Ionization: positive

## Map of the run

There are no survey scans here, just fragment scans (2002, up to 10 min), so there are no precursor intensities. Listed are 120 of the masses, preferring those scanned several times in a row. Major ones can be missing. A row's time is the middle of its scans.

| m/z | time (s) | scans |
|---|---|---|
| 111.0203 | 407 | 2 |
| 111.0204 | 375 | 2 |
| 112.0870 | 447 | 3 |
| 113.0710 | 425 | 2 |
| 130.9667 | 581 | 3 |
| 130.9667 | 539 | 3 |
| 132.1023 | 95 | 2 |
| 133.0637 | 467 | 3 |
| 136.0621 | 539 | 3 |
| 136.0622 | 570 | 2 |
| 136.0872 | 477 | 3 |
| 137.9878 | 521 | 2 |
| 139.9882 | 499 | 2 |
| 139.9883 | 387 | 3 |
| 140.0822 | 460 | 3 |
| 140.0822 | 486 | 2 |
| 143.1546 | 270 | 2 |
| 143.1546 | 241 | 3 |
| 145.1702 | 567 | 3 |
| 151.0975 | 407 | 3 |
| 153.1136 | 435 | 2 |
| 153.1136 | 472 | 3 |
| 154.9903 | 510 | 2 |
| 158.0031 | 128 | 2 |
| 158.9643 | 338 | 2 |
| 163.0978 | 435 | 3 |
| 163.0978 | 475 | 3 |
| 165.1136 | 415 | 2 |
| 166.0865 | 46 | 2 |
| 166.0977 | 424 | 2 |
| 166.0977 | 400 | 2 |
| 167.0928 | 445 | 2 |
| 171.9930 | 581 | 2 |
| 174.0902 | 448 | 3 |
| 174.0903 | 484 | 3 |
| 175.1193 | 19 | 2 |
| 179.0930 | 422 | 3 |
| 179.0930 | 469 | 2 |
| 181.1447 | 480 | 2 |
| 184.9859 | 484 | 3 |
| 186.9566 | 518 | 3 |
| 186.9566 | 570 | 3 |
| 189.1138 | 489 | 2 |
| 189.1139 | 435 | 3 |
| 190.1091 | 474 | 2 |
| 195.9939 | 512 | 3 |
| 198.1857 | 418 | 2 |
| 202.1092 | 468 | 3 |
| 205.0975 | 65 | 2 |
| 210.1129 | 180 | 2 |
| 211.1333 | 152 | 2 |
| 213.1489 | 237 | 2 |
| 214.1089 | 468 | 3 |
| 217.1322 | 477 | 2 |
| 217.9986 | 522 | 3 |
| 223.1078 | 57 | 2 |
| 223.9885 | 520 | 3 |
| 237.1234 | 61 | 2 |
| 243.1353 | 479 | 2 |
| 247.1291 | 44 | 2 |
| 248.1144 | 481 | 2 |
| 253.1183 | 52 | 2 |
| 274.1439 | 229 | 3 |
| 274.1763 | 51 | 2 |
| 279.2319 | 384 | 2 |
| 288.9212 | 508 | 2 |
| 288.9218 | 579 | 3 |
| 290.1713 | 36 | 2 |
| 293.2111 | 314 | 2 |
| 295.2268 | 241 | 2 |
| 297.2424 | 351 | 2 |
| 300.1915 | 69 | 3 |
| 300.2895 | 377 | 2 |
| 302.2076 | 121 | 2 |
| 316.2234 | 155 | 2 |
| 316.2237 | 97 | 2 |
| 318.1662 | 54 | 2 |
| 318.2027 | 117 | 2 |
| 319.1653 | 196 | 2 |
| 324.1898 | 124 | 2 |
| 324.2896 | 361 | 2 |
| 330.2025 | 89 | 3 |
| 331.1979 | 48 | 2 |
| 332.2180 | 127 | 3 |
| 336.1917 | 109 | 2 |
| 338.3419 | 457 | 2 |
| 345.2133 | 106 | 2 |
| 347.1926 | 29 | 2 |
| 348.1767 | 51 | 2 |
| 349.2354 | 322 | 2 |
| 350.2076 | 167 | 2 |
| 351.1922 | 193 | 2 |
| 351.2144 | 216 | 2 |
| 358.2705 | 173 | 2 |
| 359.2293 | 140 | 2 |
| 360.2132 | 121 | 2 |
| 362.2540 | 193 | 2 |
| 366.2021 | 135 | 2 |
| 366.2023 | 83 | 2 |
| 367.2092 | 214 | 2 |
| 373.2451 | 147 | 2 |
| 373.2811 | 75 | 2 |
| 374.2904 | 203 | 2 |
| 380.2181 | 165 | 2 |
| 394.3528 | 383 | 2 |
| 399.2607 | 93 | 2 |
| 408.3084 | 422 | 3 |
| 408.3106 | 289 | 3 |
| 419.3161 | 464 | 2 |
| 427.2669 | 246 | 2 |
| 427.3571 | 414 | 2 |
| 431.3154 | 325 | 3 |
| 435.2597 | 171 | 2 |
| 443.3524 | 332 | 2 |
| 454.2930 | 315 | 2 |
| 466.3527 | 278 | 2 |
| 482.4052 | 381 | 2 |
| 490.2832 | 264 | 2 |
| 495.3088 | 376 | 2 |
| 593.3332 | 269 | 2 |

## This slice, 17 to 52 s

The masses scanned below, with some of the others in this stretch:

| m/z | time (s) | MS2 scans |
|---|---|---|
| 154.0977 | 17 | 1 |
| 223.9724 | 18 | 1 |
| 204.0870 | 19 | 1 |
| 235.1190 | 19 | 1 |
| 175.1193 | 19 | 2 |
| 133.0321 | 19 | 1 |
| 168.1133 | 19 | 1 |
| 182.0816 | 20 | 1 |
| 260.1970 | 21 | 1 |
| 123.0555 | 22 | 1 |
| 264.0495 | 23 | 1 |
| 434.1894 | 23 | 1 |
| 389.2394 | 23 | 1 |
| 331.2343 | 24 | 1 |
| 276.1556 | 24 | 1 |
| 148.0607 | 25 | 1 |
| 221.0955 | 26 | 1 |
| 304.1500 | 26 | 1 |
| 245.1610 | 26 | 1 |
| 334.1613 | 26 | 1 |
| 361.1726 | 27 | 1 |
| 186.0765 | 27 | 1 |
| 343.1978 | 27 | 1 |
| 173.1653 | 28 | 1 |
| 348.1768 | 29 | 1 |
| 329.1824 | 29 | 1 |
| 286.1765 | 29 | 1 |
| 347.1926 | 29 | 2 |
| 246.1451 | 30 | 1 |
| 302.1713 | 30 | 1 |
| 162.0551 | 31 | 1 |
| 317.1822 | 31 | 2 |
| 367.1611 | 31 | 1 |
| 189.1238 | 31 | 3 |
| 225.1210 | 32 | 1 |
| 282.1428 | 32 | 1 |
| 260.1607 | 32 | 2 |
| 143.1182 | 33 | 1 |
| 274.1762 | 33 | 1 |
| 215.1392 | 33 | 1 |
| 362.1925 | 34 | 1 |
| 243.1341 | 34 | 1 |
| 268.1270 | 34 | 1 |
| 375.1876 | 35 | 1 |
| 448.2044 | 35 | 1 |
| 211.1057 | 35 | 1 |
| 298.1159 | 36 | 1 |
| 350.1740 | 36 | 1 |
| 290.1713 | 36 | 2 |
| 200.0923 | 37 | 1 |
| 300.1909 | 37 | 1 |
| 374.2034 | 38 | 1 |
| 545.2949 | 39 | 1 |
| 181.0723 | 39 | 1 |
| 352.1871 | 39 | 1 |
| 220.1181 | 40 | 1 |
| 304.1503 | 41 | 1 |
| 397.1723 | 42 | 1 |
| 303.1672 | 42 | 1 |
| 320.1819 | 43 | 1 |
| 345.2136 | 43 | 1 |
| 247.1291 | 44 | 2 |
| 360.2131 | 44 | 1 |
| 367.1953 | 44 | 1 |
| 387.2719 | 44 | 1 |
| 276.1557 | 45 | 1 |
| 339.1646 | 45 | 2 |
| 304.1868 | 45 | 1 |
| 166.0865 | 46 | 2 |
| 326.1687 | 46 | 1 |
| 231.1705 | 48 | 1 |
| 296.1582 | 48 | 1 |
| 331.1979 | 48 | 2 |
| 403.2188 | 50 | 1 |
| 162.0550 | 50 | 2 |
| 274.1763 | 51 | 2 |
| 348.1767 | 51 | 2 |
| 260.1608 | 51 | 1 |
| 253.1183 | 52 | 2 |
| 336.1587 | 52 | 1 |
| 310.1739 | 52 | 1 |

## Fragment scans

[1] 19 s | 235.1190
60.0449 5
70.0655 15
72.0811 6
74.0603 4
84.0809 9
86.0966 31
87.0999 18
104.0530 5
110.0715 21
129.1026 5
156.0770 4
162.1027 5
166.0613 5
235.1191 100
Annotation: Likely Cyclo(his-pro), O=C1C(Cc2cnc[nH]2)N=C(O)C2CCCN12 (C11H14N4O2, [M+H]+). Class: Carboxylic acids and derivatives.
Fragment ions:
235.1191 precursor
166.0613 C7H8N3O2+
162.1027 C9H12N3+
156.0770 C6H10N3O2+
110.0715 C5H8N3+ histidine immonium
86.0966 C5H12N+
84.0809 C5H10N+
74.0603 C3H8NO+
72.0811 C4H10N+
70.0655 C4H8N+ pyrrolinium (proline/pyrrolidine immonium)
60.0449 C2H6NO+
Ranked candidates for C11H14N4O2 [M+H]+:
Cyclo(his-pro), O=C1C(Cc2cnc[nH]2)N=C(O)C2CCCN12: 0.74
not listed: 0.26

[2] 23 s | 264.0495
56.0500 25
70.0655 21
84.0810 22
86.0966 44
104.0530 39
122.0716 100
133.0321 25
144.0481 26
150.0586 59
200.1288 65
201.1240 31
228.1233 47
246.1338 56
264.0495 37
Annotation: By mass alone: 70.0655 C4H8N+, 56.0500 C3H6N+. Commonly read as 70.0655 (proline immonium), though other structures fit. No confident formula. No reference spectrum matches.

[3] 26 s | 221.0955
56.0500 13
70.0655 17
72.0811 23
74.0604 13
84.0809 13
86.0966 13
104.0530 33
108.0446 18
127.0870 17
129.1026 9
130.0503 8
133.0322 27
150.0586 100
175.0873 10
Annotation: Ion C8H17N2O3S+, likely [M+H]+ of C8H16N2O3S; structure open. Class: Carboxylic acids and derivatives.
Fragment ions:
150.0586 C5H12NO2S+
133.0322 C5H9O2S+
130.0503 C5H8NO3+
129.1026 C6H13N2O+
127.0870 C6H11N2O+
108.0446 C6H6NO+
104.0530 C4H10NS+
86.0966 C5H12N+
84.0809 C5H10N+
74.0604 C3H8NO+
72.0811 C4H10N+
70.0655 C4H8N+
56.0500 C3H6N+

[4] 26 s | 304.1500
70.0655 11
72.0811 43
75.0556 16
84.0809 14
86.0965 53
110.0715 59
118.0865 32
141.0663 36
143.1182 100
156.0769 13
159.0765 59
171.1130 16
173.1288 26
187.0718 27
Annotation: Ion C12H22N3O6+, likely [M+H]+ of C12H21N3O6; structure open.
Fragment ions:
187.0718 C7H11N2O4+
173.1288 C8H17N2O2+
171.1130 C8H15N2O2+
159.0765 C6H11N2O3+
156.0769 C6H10N3O2+
143.1182 C7H15N2O+
141.0663 C6H9N2O2+
118.0865 C5H12NO2+
110.0715 C5H8N3+
86.0965 C5H12N+
84.0809 C5H10N+
75.0556 C2H7N2O+
72.0811 C4H10N+
70.0655 C4H8N+
Ranked candidates for C12H21N3O6 [M+H]+:
Gly-Ile-Asp, CCC(C)C(NC(=O)CN)C(=O)NC(CC(=O)O)C(=O)O: 0.09
Gly-Leu-Asp, CC(C)CC(NC(=O)CN)C(=O)NC(CC(=O)O)C(=O)O: 0.04
not listed: 0.87

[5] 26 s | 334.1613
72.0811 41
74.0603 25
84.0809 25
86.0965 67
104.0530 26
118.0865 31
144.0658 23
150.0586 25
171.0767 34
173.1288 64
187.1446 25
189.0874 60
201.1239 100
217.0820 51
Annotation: Ion C13H24N3O7+, likely [M+H]+ of C13H23N3O7; structure open.
Fragment ions:
217.0820 C8H13N2O5+
201.1239 C9H17N2O3+
189.0874 C7H13N2O4+
187.1446 C9H19N2O2+
173.1288 C8H17N2O2+
171.0767 C7H11N2O3+
144.0658 C6H10NO3+
118.0865 C5H12NO2+
86.0965 C5H12N+
84.0809 C5H10N+
74.0603 C3H8NO+
72.0811 C4H10N+

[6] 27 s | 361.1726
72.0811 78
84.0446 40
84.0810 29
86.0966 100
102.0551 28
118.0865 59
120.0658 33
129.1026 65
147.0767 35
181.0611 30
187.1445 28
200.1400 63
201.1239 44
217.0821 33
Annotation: Ion C14H25N4O7+, likely [M+H]+ of C14H24N4O7; structure open.
Fragment ions:
217.0821 C8H13N2O5+
201.1239 C9H17N2O3+
200.1400 C9H18N3O2+
187.1445 C9H19N2O2+
181.0611 C8H9N2O3+
147.0767 C5H11N2O3+
129.1026 C6H13N2O+
120.0658 C4H10NO3+
118.0865 C5H12NO2+
102.0551 C4H8NO2+
86.0966 C5H12N+
84.0810 C5H10N+
84.0446 C4H6NO+
72.0811 C4H10N+

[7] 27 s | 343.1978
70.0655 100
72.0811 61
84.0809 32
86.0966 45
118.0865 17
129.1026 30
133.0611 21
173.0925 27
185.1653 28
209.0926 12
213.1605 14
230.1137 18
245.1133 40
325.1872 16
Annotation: Ion C15H27N4O5+, likely [M+H]+ of C15H26N4O5; structure open.
Fragment ions:
325.1872 C15H25N4O4+
245.1133 C10H17N2O5+
230.1137 C9H16N3O4+
213.1605 C11H21N2O2+
209.0926 C10H13N2O3+
185.1653 C10H21N2O+
173.0925 C7H13N2O3+
133.0611 C4H9N2O3+
129.1026 C6H13N2O+
118.0865 C5H12NO2+
86.0966 C5H12N+
84.0809 C5H10N+
72.0811 C4H10N+
70.0655 C4H8N+

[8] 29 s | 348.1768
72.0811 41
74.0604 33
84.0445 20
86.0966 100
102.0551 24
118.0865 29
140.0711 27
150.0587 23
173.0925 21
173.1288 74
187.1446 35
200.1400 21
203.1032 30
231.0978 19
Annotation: Ion C14H26N3O7+, likely [M+H]+ of C14H25N3O7; structure open.
Fragment ions:
231.0978 C9H15N2O5+
203.1032 C8H15N2O4+
200.1400 C9H18N3O2+
187.1446 C9H19N2O2+
173.1288 C8H17N2O2+
173.0925 C7H13N2O3+
140.0711 C7H10NO2+
118.0865 C5H12NO2+
102.0551 C4H8NO2+
86.0966 C5H12N+
84.0445 C4H6NO+
74.0604 C3H8NO+
72.0811 C4H10N+
Ranked candidates for C14H25N3O7 [M+H]+:
Leu-Ser-Glu, CC(C)CC(N)C(=O)NC(CO)C(=O)NC(CCC(=O)O)C(=O)O: 0.14
not listed: 0.86

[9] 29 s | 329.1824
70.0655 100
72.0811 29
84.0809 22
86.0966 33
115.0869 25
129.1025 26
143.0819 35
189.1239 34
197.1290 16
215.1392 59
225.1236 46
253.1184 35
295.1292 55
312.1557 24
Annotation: [M+H]+ of C14H24N4O5; a weak lead is Asn-Pro-Val, CC(C)C(NC(=O)C1CCCN1C(=O)C(N)CC(N)=O)C(=O)O or something close to it.
Fragment ions:
312.1557 C14H22N3O5+
253.1184 C12H17N2O4+
225.1236 C11H17N2O3+
215.1392 C10H19N2O3+
197.1290 C10H17N2O2+
189.1239 C8H17N2O3+
143.0819 C6H11N2O2+
129.1025 C6H13N2O+
115.0869 C5H11N2O+
86.0966 C5H12N+
84.0809 C5H10N+
72.0811 C4H10N+
70.0655 C4H8N+

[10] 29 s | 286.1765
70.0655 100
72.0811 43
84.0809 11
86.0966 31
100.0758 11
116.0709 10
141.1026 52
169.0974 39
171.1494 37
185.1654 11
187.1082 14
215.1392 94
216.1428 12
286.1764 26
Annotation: Ion C13H24N3O4+, likely [M+H]+ of C13H23N3O4; structure open.
Fragment ions:
286.1764 precursor
215.1392 C10H19N2O3+
187.1082 C8H15N2O3+
185.1654 C10H21N2O+
171.1494 C9H19N2O+
169.0974 C8H13N2O2+
141.1026 C7H13N2O+
116.0709 C5H10NO2+
100.0758 C5H10NO+
86.0966 C5H12N+
84.0809 C5H10N+
72.0811 C4H10N+
70.0655 C4H8N+

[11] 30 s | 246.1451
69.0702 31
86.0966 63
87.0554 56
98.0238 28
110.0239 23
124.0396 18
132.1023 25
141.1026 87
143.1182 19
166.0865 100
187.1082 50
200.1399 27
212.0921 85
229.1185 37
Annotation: Ion C10H20N3O4+, likely [M+H]+ of C10H19N3O4; structure open. Class: Carboxylic acids and derivatives.
Fragment ions:
229.1185 C10H17N2O4+
200.1399 C9H18N3O2+
187.1082 C8H15N2O3+
166.0865 C9H12NO2+
143.1182 C7H15N2O+
141.1026 C7H13N2O+
132.1023 C6H14NO2+
124.0396 C6H6NO2+
110.0239 C5H4NO2+
98.0238 C4H4NO2+
87.0554 C3H7N2O+
86.0966 C5H12N+
69.0702 C5H9+
Ranked candidates for C10H19N3O4 [M+H]+:
Asparaginyl-Isoleucine, CCC(C)C(NC(=O)C(N)CC(N)=O)C(=O)O: 0.18
Asn-Leu, CC(C)CC(NC(=O)C(N)CC(N)=O)C(=O)O: 0.04
not listed: 0.78

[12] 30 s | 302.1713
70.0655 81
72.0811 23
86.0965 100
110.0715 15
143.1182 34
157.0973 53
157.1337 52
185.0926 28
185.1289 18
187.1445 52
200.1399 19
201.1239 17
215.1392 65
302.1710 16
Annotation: Ion C13H24N3O5+, likely [M+H]+ of C13H23N3O5; structure open.
Fragment ions:
302.1710 precursor
215.1392 C10H19N2O3+
201.1239 C9H17N2O3+
200.1399 C9H18N3O2+
187.1445 C9H19N2O2+
185.1289 C9H17N2O2+
185.0926 C8H13N2O3+
157.1337 C8H17N2O+
157.0973 C7H13N2O2+
143.1182 C7H15N2O+
110.0715 C5H8N3+
86.0965 C5H12N+
72.0811 C4H10N+
70.0655 C4H8N+
Ranked candidates for C13H23N3O5 [M+H]+:
Ser-Pro-Val, CC(C)C(NC(=O)C1CCCN1C(=O)C(N)CO)C(=O)O: 0.09
Pro-Ser-Val, CC(C)C(NC(=O)C(CO)NC(=O)C1CCCN1)C(=O)O: 0.05
not listed: 0.86

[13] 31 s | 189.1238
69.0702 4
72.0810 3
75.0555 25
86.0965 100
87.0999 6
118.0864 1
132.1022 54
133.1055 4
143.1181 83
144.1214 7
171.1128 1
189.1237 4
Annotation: The ion is C8H17N2O3+.
Fragment ions:
189.1237 precursor
143.1181 C7H15N2O+
132.1022 C6H14NO2+
86.0965 C5H12N+
75.0555 C2H7N2O+

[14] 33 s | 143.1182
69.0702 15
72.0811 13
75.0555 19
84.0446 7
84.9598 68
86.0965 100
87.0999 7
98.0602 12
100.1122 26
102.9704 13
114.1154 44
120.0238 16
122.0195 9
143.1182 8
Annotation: The ion is C7H15N2O+. Possibly formed in the source.
Fragment ions:
143.1182 precursor
100.1122 C6H14N+
98.0602 C5H8NO+
86.0965 C5H12N+
84.0446 C4H6NO+
75.0555 C2H7N2O+
72.0811 C4H10N+
69.0702 C5H9+

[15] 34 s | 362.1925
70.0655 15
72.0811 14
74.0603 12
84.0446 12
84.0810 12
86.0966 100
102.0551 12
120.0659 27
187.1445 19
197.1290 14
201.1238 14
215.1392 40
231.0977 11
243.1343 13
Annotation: Ion C15H28N3O7+, likely [M+H]+ of C15H27N3O7; structure open.
Fragment ions:
243.1343 C11H19N2O4+
231.0977 C9H15N2O5+
215.1392 C10H19N2O3+
201.1238 C9H17N2O3+
197.1290 C10H17N2O2+
187.1445 C9H19N2O2+
120.0659 C4H10NO3+
102.0551 C4H8NO2+
86.0966 C5H12N+
84.0810 C5H10N+
84.0446 C4H6NO+
74.0603 C3H8NO+
72.0811 C4H10N+
70.0655 C4H8N+
Ranked candidates for C15H27N3O7 [M+H]+:
Leu-Glu-Thr, CC(C)CC(N)C(=O)NC(CCC(=O)O)C(=O)NC(C(=O)O)C(C)O: 0.09
Ile-Glu-Thr, CCC(C)C(N)C(=O)NC(CCC(=O)O)C(=O)NC(C(=O)O)C(C)O: 0.05
Leu-Thr-Glu, CC(C)CC(N)C(=O)NC(C(=O)NC(CCC(=O)O)C(=O)O)C(C)O: 0.04
not listed: 0.82

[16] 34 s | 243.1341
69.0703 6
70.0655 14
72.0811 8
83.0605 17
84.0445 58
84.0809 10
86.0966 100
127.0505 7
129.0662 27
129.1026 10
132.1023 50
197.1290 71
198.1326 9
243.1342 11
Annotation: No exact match. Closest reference: Pyroglutamylvaline, CC(C)C(NC(=O)C1CCC(=O)N1)C(=O)O ([M+H]+ 229.1183), shifted by +14.0157 (+CH2). (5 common, 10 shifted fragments) Ion C11H19N2O4+, neutral C11H18N2O4. Probably one more CH2 (methylated form or homolog); the site is not known. The link is tentative.
Fragment ions:
243.1342 precursor
197.1290 C10H17N2O2+
132.1023 C6H14NO2+
129.0662 C5H9N2O2+
86.0966 C5H12N+
84.0809 C5H10N+
84.0445 C4H6NO+
72.0811 C4H10N+
70.0655 C4H8N+
69.0703 C5H9+

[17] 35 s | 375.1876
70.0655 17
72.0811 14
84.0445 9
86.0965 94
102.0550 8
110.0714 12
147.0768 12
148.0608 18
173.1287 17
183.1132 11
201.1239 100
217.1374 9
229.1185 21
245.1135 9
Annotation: Ion C15H27N4O7+, likely [M+H]+ of C15H26N4O7; structure open.
Fragment ions:
245.1135 C10H17N2O5+
229.1185 C10H17N2O4+
201.1239 C9H17N2O3+
183.1132 C9H15N2O2+
173.1287 C8H17N2O2+
148.0608 C5H10NO4+
147.0768 C5H11N2O3+
110.0714 C5H8N3+
102.0550 C4H8NO2+
86.0965 C5H12N+
84.0445 C4H6NO+
72.0811 C4H10N+
70.0655 C4H8N+

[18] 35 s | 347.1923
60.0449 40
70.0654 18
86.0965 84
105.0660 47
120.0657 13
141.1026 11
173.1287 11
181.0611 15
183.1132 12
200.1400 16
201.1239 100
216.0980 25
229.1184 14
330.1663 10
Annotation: Ion C14H27N4O6+, likely [M+H]+ of C14H26N4O6; structure open.
Fragment ions:
330.1663 C14H24N3O6+
229.1184 C10H17N2O4+
216.0980 C8H14N3O4+
201.1239 C9H17N2O3+
200.1400 C9H18N3O2+
183.1132 C9H15N2O2+
181.0611 C8H9N2O3+
173.1287 C8H17N2O2+
141.1026 C7H13N2O+
120.0657 C4H10NO3+
105.0660 C3H9N2O2+
86.0965 C5H12N+
70.0654 C4H8N+
60.0449 C2H6NO+

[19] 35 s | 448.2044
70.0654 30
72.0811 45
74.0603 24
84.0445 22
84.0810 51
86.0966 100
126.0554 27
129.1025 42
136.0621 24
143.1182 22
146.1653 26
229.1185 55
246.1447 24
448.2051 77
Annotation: By mass alone: 146.1653 C7H20N3+, 143.1182 C7H15N2O+, 136.0621 C5H6N5+, 129.1025 C6H13N2O+, 126.0554 C6H8NO2+, 86.0966 C5H12N+, 84.0810 C5H10N+, 84.0445 C4H6NO+, 74.0603 C3H8NO+, 72.0811 C4H10N+, 70.0654 C4H8N+. Commonly read as 136.0621 (protonated adenine), 86.0966 (leucine or isoleucine immonium), 84.0810 (lysine or pipecolate immonium), though other structures fit. Formula candidates: C17H30N5O9+ 0.49. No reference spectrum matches.

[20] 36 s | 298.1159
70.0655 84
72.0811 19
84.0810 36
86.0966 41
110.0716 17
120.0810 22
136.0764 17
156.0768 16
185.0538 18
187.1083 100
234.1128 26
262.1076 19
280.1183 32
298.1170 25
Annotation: By mass alone: 156.0768 C6H10N3O2+, 136.0764 C8H10NO+, 120.0810 C8H10N+, 110.0716 C5H8N3+, 86.0966 C5H12N+, 84.0810 C5H10N+, 72.0811 C4H10N+, 70.0655 C4H8N+. Commonly read as 136.0764 (tyrosine immonium), 120.0810 (phenylalanine immonium), 110.0716 (histidine immonium), though other structures fit. No confident formula. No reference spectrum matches.

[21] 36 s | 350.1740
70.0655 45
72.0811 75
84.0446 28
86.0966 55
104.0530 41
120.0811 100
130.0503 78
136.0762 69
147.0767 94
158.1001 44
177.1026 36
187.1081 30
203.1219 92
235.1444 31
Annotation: Best ion formula, uncertain: C14H28N3O5S+. The call may need more than this one scan.
Fragment ions:
235.1444 C13H19N2O2+
203.1219 C9H19N2OS+
187.1081 C8H15N2O3+
177.1026 C10H13N2O+
158.1001 C8H16NS+
147.0767 C5H11N2O3+
136.0762 C8H10NO+
130.0503 C5H8NO3+
120.0811 C8H10N+
104.0530 C4H10NS+
86.0966 C5H12N+
84.0446 C4H6NO+
72.0811 C4H10N+
70.0655 C4H8N+
Ranked candidates for C14H27N3O5S [M+H]+:
Thr-Val-Met, CSCCC(NC(=O)C(NC(=O)C(N)C(C)O)C(C)C)C(=O)O: 0.31
not listed: 0.69

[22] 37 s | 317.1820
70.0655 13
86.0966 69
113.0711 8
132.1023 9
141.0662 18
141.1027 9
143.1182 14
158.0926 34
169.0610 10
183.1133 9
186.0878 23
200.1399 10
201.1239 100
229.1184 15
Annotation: Ion C13H25N4O5+, likely [M+H]+ of C13H24N4O5; structure open.
Fragment ions:
229.1184 C10H17N2O4+
201.1239 C9H17N2O3+
200.1399 C9H18N3O2+
186.0878 C7H12N3O3+
183.1133 C9H15N2O2+
169.0610 C7H9N2O3+
158.0926 C6H12N3O2+
143.1182 C7H15N2O+
141.1027 C7H13N2O+
141.0662 C6H9N2O2+
132.1023 C6H14NO2+
113.0711 C5H9N2O+
86.0966 C5H12N+
70.0655 C4H8N+

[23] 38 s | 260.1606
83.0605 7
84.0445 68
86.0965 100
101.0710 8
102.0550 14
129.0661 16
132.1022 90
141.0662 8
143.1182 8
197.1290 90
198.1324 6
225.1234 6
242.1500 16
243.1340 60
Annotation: [M+H]+ of C11H21N3O4; a weak lead is Gln-Leu, CC(C)CC(NC(=O)C(N)CCC(N)=O)C(=O)O or something close to it.
Fragment ions:
243.1340 C11H19N2O4+
242.1500 C11H20N3O3+
225.1234 C11H17N2O3+
197.1290 C10H17N2O2+
143.1182 C7H15N2O+
141.0662 C6H9N2O2+
132.1022 C6H14NO2+
129.0661 C5H9N2O2+
102.0550 C4H8NO2+
101.0710 C4H9N2O+
86.0965 C5H12N+
84.0445 C4H6NO+
83.0605 C4H7N2+

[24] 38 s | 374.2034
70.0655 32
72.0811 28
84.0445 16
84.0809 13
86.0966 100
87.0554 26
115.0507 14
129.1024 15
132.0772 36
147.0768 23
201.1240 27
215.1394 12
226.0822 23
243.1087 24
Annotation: Ion C15H28N5O6+, likely [M+H]+ of C15H27N5O6; structure open.
Fragment ions:
243.1087 C9H15N4O4+
226.0822 C9H12N3O4+
215.1394 C10H19N2O3+
201.1240 C9H17N2O3+
147.0768 C5H11N2O3+
132.0772 C4H10N3O2+
129.1024 C6H13N2O+
115.0507 C4H7N2O2+
87.0554 C3H7N2O+
86.0966 C5H12N+
84.0809 C5H10N+
84.0445 C4H6NO+
72.0811 C4H10N+
70.0655 C4H8N+
Ranked candidates for C15H27N5O6 [M+H]+:
Asn-Gln-Ile, CCC(C)C(NC(=O)C(CCC(N)=O)NC(=O)C(N)CC(N)=O)C(=O)O: 0.09
Asn-Gln-Leu, CC(C)CC(NC(=O)C(CCC(N)=O)NC(=O)C(N)CC(N)=O)C(=O)O: 0.07
not listed: 0.84

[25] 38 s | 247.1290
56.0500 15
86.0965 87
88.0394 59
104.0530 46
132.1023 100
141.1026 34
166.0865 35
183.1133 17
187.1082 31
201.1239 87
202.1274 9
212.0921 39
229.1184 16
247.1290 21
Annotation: The ion is C10H19N2O5+.
Fragment ions:
247.1290 precursor
229.1184 C10H17N2O4+
212.0921 C10H14NO4+
201.1239 C9H17N2O3+
187.1082 C8H15N2O3+
183.1133 C9H15N2O2+
166.0865 C9H12NO2+
141.1026 C7H13N2O+
132.1023 C6H14NO2+
88.0394 C3H6NO2+
86.0965 C5H12N+
56.0500 C3H6N+

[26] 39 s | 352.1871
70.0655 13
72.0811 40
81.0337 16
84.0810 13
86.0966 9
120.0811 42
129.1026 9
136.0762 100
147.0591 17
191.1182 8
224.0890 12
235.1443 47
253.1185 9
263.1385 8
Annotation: [M+H]+ of C17H25N3O5; a weak lead is Tyr-Val-Ala, CC(NC(=O)C(NC(=O)C(N)Cc1ccc(O)cc1)C(C)C)C(=O)O or something close to it.
Fragment ions:
263.1385 C14H19N2O3+
253.1185 C12H17N2O4+
235.1443 C13H19N2O2+
191.1182 C11H15N2O+
136.0762 C8H10NO+
129.1026 C6H13N2O+
120.0811 C8H10N+
86.0966 C5H12N+
84.0810 C5H10N+
81.0337 C5H5O+
72.0811 C4H10N+
70.0655 C4H8N+
Ranked candidates for C17H25N3O5 [M+H]+:
Tyr-Val-Ala, CC(NC(=O)C(NC(=O)C(N)Cc1ccc(O)cc1)C(C)C)C(=O)O: 0.13
Tyr-Ala-Val, CC(NC(=O)C(N)Cc1ccc(O)cc1)C(=O)NC(C(=O)O)C(C)C: 0.12
Val-Tyr-Ala, CC(NC(=O)C(Cc1ccc(O)cc1)NC(=O)C(N)C(C)C)C(=O)O: 0.03
not listed: 0.72

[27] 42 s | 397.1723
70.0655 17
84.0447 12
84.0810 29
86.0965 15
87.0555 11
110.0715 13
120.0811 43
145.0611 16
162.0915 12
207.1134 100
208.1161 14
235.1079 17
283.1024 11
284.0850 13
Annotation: Best ion formula, uncertain: C17H25N4O7+. The call may need more than this one scan.
Fragment ions:
235.1079 C12H15N2O3+
207.1134 C11H15N2O2+
162.0915 C10H12NO+
145.0611 C5H9N2O3+
120.0811 C8H10N+
110.0715 C5H8N3+
87.0555 C3H7N2O+
86.0965 C5H12N+
84.0810 C5H10N+
84.0447 C4H6NO+
70.0655 C4H8N+
Ranked candidates for C17H24N4O7 [M+H]+:
NC(CO)C(=O)NCC(=O)NC(CO)C(=O)NC(Cc1ccccc1)C(=O)O (in silico): 0.10
NCC(=O)NC(CO)C(=O)NC(CO)C(=O)NC(Cc1ccccc1)C(=O)O: 0.05
not listed: 0.85

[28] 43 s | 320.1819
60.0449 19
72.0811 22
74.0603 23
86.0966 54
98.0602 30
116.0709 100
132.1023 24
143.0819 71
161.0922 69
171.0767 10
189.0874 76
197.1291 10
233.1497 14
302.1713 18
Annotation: Ion C13H26N3O6+, likely [M+H]+ of C13H25N3O6; structure open. Class: Carboxylic acids and derivatives.
Fragment ions:
302.1713 C13H24N3O5+
233.1497 C10H21N2O4+
197.1291 C10H17N2O2+
189.0874 C7H13N2O4+
171.0767 C7H11N2O3+
161.0922 C6H13N2O3+
143.0819 C6H11N2O2+
132.1023 C6H14NO2+
116.0709 C5H10NO2+
98.0602 C5H8NO+
86.0966 C5H12N+
74.0603 C3H8NO+
72.0811 C4H10N+
60.0449 C2H6NO+
Ranked candidates for C13H25N3O6 [M+H]+:
Ser-Thr-Ile, CCC(C)C(NC(=O)C(NC(=O)C(N)CO)C(C)O)C(=O)O: 0.11
Ser-Thr-Leu, CC(C)CC(NC(=O)C(NC(=O)C(N)CO)C(C)O)C(=O)O: 0.09
not listed: 0.80

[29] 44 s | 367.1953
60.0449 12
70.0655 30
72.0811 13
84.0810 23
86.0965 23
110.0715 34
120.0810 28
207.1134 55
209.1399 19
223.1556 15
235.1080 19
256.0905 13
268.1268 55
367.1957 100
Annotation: Ion C15H28N4NaO5+, likely [M+Na]+ of C15H28N4O5; structure open. This ion alone may not settle the call.
Fragment ions:
367.1957 precursor
268.1268 C10H19N3NaO4+
256.0905 C8H15N3NaO5+
235.1080 C12H15N2O3+
223.1556 C11H19N4O+
209.1399 C10H17N4O+
207.1134 C11H15N2O2+
120.0810 C8H10N+
110.0715 C5H8N3+
86.0965 C5H12N+
84.0810 C5H10N+
72.0811 C4H10N+
70.0655 C4H8N+
60.0449 C2H6NO+

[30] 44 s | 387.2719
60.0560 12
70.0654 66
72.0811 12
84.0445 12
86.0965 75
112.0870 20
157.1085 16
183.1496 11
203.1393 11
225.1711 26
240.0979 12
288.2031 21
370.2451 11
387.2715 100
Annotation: Ion C17H35N6O4+, likely [M+H]+ of C17H34N6O4; structure open.
Fragment ions:
387.2715 precursor
370.2451 C17H32N5O4+
288.2031 C12H26N5O3+
225.1711 C11H21N4O+
203.1393 C9H19N2O3+
183.1496 C10H19N2O+
157.1085 C6H13N4O+
112.0870 C5H10N3+
86.0965 C5H12N+
84.0445 C4H6NO+
72.0811 C4H10N+
70.0654 C4H8N+

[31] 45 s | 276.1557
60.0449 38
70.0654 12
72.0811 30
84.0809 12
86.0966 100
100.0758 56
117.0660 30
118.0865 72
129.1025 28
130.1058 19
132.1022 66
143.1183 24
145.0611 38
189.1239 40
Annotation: Ion C11H22N3O5+, likely [M+H]+ of C11H21N3O5; structure open. Class: Carboxylic acids and derivatives.
Fragment ions:
189.1239 C8H17N2O3+
145.0611 C5H9N2O3+
143.1183 C7H15N2O+
132.1022 C6H14NO2+
129.1025 C6H13N2O+
118.0865 C5H12NO2+
117.0660 C4H9N2O2+
100.0758 C5H10NO+
86.0966 C5H12N+
84.0809 C5H10N+
72.0811 C4H10N+
70.0654 C4H8N+
60.0449 C2H6NO+
Ranked candidates for C11H21N3O5 [M+H]+:
Ser-Gly-Ile, CCC(C)C(NC(=O)CNC(=O)C(N)CO)C(=O)O: 0.06
Ser-Gly-Leu, CC(C)CC(NC(=O)CNC(=O)C(N)CO)C(=O)O: 0.05
not listed: 0.89

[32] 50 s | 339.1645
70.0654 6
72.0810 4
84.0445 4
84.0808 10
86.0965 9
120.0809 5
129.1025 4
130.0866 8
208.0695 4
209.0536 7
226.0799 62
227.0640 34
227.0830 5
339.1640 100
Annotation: Ion C13H24N4NaO5+, likely [M+Na]+ of C13H24N4O5; structure open. This ion alone may not settle the call.
Fragment ions:
339.1640 precursor
227.0640 C7H12N2NaO5+
226.0799 C7H13N3NaO4+
209.0536 C7H10N2NaO4+
208.0695 C7H11N3NaO3+
130.0866 C6H12NO2+
129.1025 C6H13N2O+
120.0809 C8H10N+
86.0965 C5H12N+
84.0808 C5H10N+
84.0445 C4H6NO+
72.0810 C4H10N+
70.0654 C4H8N+

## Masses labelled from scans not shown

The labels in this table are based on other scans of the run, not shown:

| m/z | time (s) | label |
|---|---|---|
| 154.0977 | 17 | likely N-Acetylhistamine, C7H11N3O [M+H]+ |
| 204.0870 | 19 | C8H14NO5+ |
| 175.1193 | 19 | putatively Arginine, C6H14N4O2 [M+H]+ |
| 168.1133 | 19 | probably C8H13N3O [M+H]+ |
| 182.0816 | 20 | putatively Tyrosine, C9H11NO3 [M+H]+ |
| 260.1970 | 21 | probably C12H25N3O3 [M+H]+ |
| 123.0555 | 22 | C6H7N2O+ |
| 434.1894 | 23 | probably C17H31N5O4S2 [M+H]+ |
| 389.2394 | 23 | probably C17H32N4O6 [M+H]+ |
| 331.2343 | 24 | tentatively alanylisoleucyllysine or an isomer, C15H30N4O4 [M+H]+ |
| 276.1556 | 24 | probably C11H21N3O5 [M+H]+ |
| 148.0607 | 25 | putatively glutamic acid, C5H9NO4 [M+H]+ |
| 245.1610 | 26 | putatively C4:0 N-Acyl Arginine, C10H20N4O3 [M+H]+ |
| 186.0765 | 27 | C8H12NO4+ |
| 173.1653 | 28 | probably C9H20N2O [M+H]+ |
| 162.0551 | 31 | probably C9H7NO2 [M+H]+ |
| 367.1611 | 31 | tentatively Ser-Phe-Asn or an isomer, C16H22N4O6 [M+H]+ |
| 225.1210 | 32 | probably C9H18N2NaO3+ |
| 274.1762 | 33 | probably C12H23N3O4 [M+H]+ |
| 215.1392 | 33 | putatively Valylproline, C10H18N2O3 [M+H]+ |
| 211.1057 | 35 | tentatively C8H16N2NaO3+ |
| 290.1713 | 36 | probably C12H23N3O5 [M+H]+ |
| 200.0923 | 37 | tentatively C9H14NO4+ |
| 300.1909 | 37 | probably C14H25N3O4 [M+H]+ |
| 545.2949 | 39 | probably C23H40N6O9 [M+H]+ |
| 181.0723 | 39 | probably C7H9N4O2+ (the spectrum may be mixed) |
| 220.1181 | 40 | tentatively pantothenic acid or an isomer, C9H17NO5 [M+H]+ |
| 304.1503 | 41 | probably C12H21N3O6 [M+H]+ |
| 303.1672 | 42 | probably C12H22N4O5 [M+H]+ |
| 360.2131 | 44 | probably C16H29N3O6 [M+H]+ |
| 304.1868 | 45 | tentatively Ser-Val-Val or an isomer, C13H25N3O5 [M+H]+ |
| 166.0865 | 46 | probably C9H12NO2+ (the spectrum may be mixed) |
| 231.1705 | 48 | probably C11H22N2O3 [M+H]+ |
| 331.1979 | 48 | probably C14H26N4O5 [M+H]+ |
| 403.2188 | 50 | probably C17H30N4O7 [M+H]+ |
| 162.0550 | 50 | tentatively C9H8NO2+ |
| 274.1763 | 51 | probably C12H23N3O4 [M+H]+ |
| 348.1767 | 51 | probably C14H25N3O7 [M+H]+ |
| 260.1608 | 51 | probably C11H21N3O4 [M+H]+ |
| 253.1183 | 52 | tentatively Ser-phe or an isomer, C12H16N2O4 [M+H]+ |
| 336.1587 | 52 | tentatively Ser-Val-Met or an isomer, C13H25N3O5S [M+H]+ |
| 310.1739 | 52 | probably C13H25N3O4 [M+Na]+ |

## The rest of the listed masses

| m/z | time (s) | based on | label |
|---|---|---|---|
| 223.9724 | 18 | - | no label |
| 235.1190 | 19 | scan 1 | likely Cyclo(his-pro), C11H14N4O2 [M+H]+ |
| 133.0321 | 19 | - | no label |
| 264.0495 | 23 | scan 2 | no label |
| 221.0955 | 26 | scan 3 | probably C8H16N2O3S [M+H]+ |
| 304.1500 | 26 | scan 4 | probably C12H21N3O6 [M+H]+ |
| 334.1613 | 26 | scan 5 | probably C13H23N3O7 [M+H]+ |
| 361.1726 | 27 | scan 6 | probably C14H24N4O7 [M+H]+ |
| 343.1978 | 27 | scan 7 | probably C15H26N4O5 [M+H]+ |
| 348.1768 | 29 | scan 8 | probably C14H25N3O7 [M+H]+ |
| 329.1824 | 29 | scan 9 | tentatively Asn-Pro-Val or an isomer, C14H24N4O5 [M+H]+ |
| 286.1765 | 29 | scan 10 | probably C13H23N3O4 [M+H]+ |
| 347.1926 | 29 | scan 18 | probably C14H26N4O6 [M+H]+ |
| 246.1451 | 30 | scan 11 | probably C10H19N3O4 [M+H]+ |
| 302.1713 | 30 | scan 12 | probably C13H23N3O5 [M+H]+ |
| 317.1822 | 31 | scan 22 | probably C13H24N4O5 [M+H]+ |
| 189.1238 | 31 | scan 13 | C8H17N2O3+ |
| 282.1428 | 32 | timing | probably [M+Na]+ of the molecule that gives 260.1607 (tentatively Gln-Leu or an isomer) |
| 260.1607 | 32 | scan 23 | tentatively Gln-Leu or an isomer, C11H21N3O4 [M+H]+ |
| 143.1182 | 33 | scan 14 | probably C7H15N2O+ |
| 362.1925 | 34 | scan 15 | probably C15H27N3O7 [M+H]+ |
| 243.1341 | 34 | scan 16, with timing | probably [M+H-NH3]+ of the molecule that gives 260.1607 (tentatively Gln-Leu or an isomer) |
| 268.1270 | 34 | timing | probably [M+Na]+ of the molecule that gives 246.1451 (C10H19N3O4) |
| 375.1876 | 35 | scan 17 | probably C15H26N4O7 [M+H]+ |
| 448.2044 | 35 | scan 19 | no label |
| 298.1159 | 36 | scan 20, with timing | probably [M+K]+ of the molecule that gives 260.1607 (tentatively Gln-Leu or an isomer) |
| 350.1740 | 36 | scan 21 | tentatively C14H28N3O5S+ |
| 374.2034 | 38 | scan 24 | probably C15H27N5O6 [M+H]+ |
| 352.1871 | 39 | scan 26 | tentatively Tyr-Val-Ala or an isomer, C17H25N3O5 [M+H]+ |
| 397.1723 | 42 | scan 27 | tentatively C17H25N4O7+ |
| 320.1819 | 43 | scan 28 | probably C13H25N3O6 [M+H]+ |
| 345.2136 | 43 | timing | probably [M+H]+ of the molecule that gives 367.1953 (C15H28N4O5) |
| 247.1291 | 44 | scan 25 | C10H19N2O5+ |
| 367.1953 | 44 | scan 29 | probably C15H28N4O5 [M+Na]+ |
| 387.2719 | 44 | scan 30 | probably C17H34N6O4 [M+H]+ |
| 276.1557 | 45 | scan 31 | probably C11H21N3O5 [M+H]+ |
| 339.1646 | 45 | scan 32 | probably C13H24N4O5 [M+Na]+ |
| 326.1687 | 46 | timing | probably [M+Na]+ of the molecule that gives 304.1868 (tentatively Ser-Val-Val or an isomer) |
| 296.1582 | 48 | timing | probably [M+Na]+ of the molecule that gives 274.1763 (C12H23N3O4) |

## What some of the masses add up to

- At 30 s, 2 masses probably come from one molecule, C10H19N3O4: 246.1451 [M+H]+ and 268.1270 [M+Na]+.
- At 32 s, 4 masses probably come from one molecule, tentatively Gln-Leu or an isomer (C11H21N3O4): 260.1607 [M+H]+, 282.1428 [M+Na]+, 298.1159 [M+K]+ and 243.1341 [M+H-NH3]+.
- At 44 s, 2 masses probably come from one molecule, C15H28N4O5: 367.1953 [M+Na]+ and 345.2136 [M+H]+.
- At 45 s, 2 masses probably come from one molecule, tentatively Ser-Val-Val or an isomer (C13H25N3O5): 304.1868 [M+H]+ and 326.1687 [M+Na]+.
- At 51 s, 2 masses probably come from one molecule, C12H23N3O4: 274.1763 [M+H]+ and 296.1582 [M+Na]+.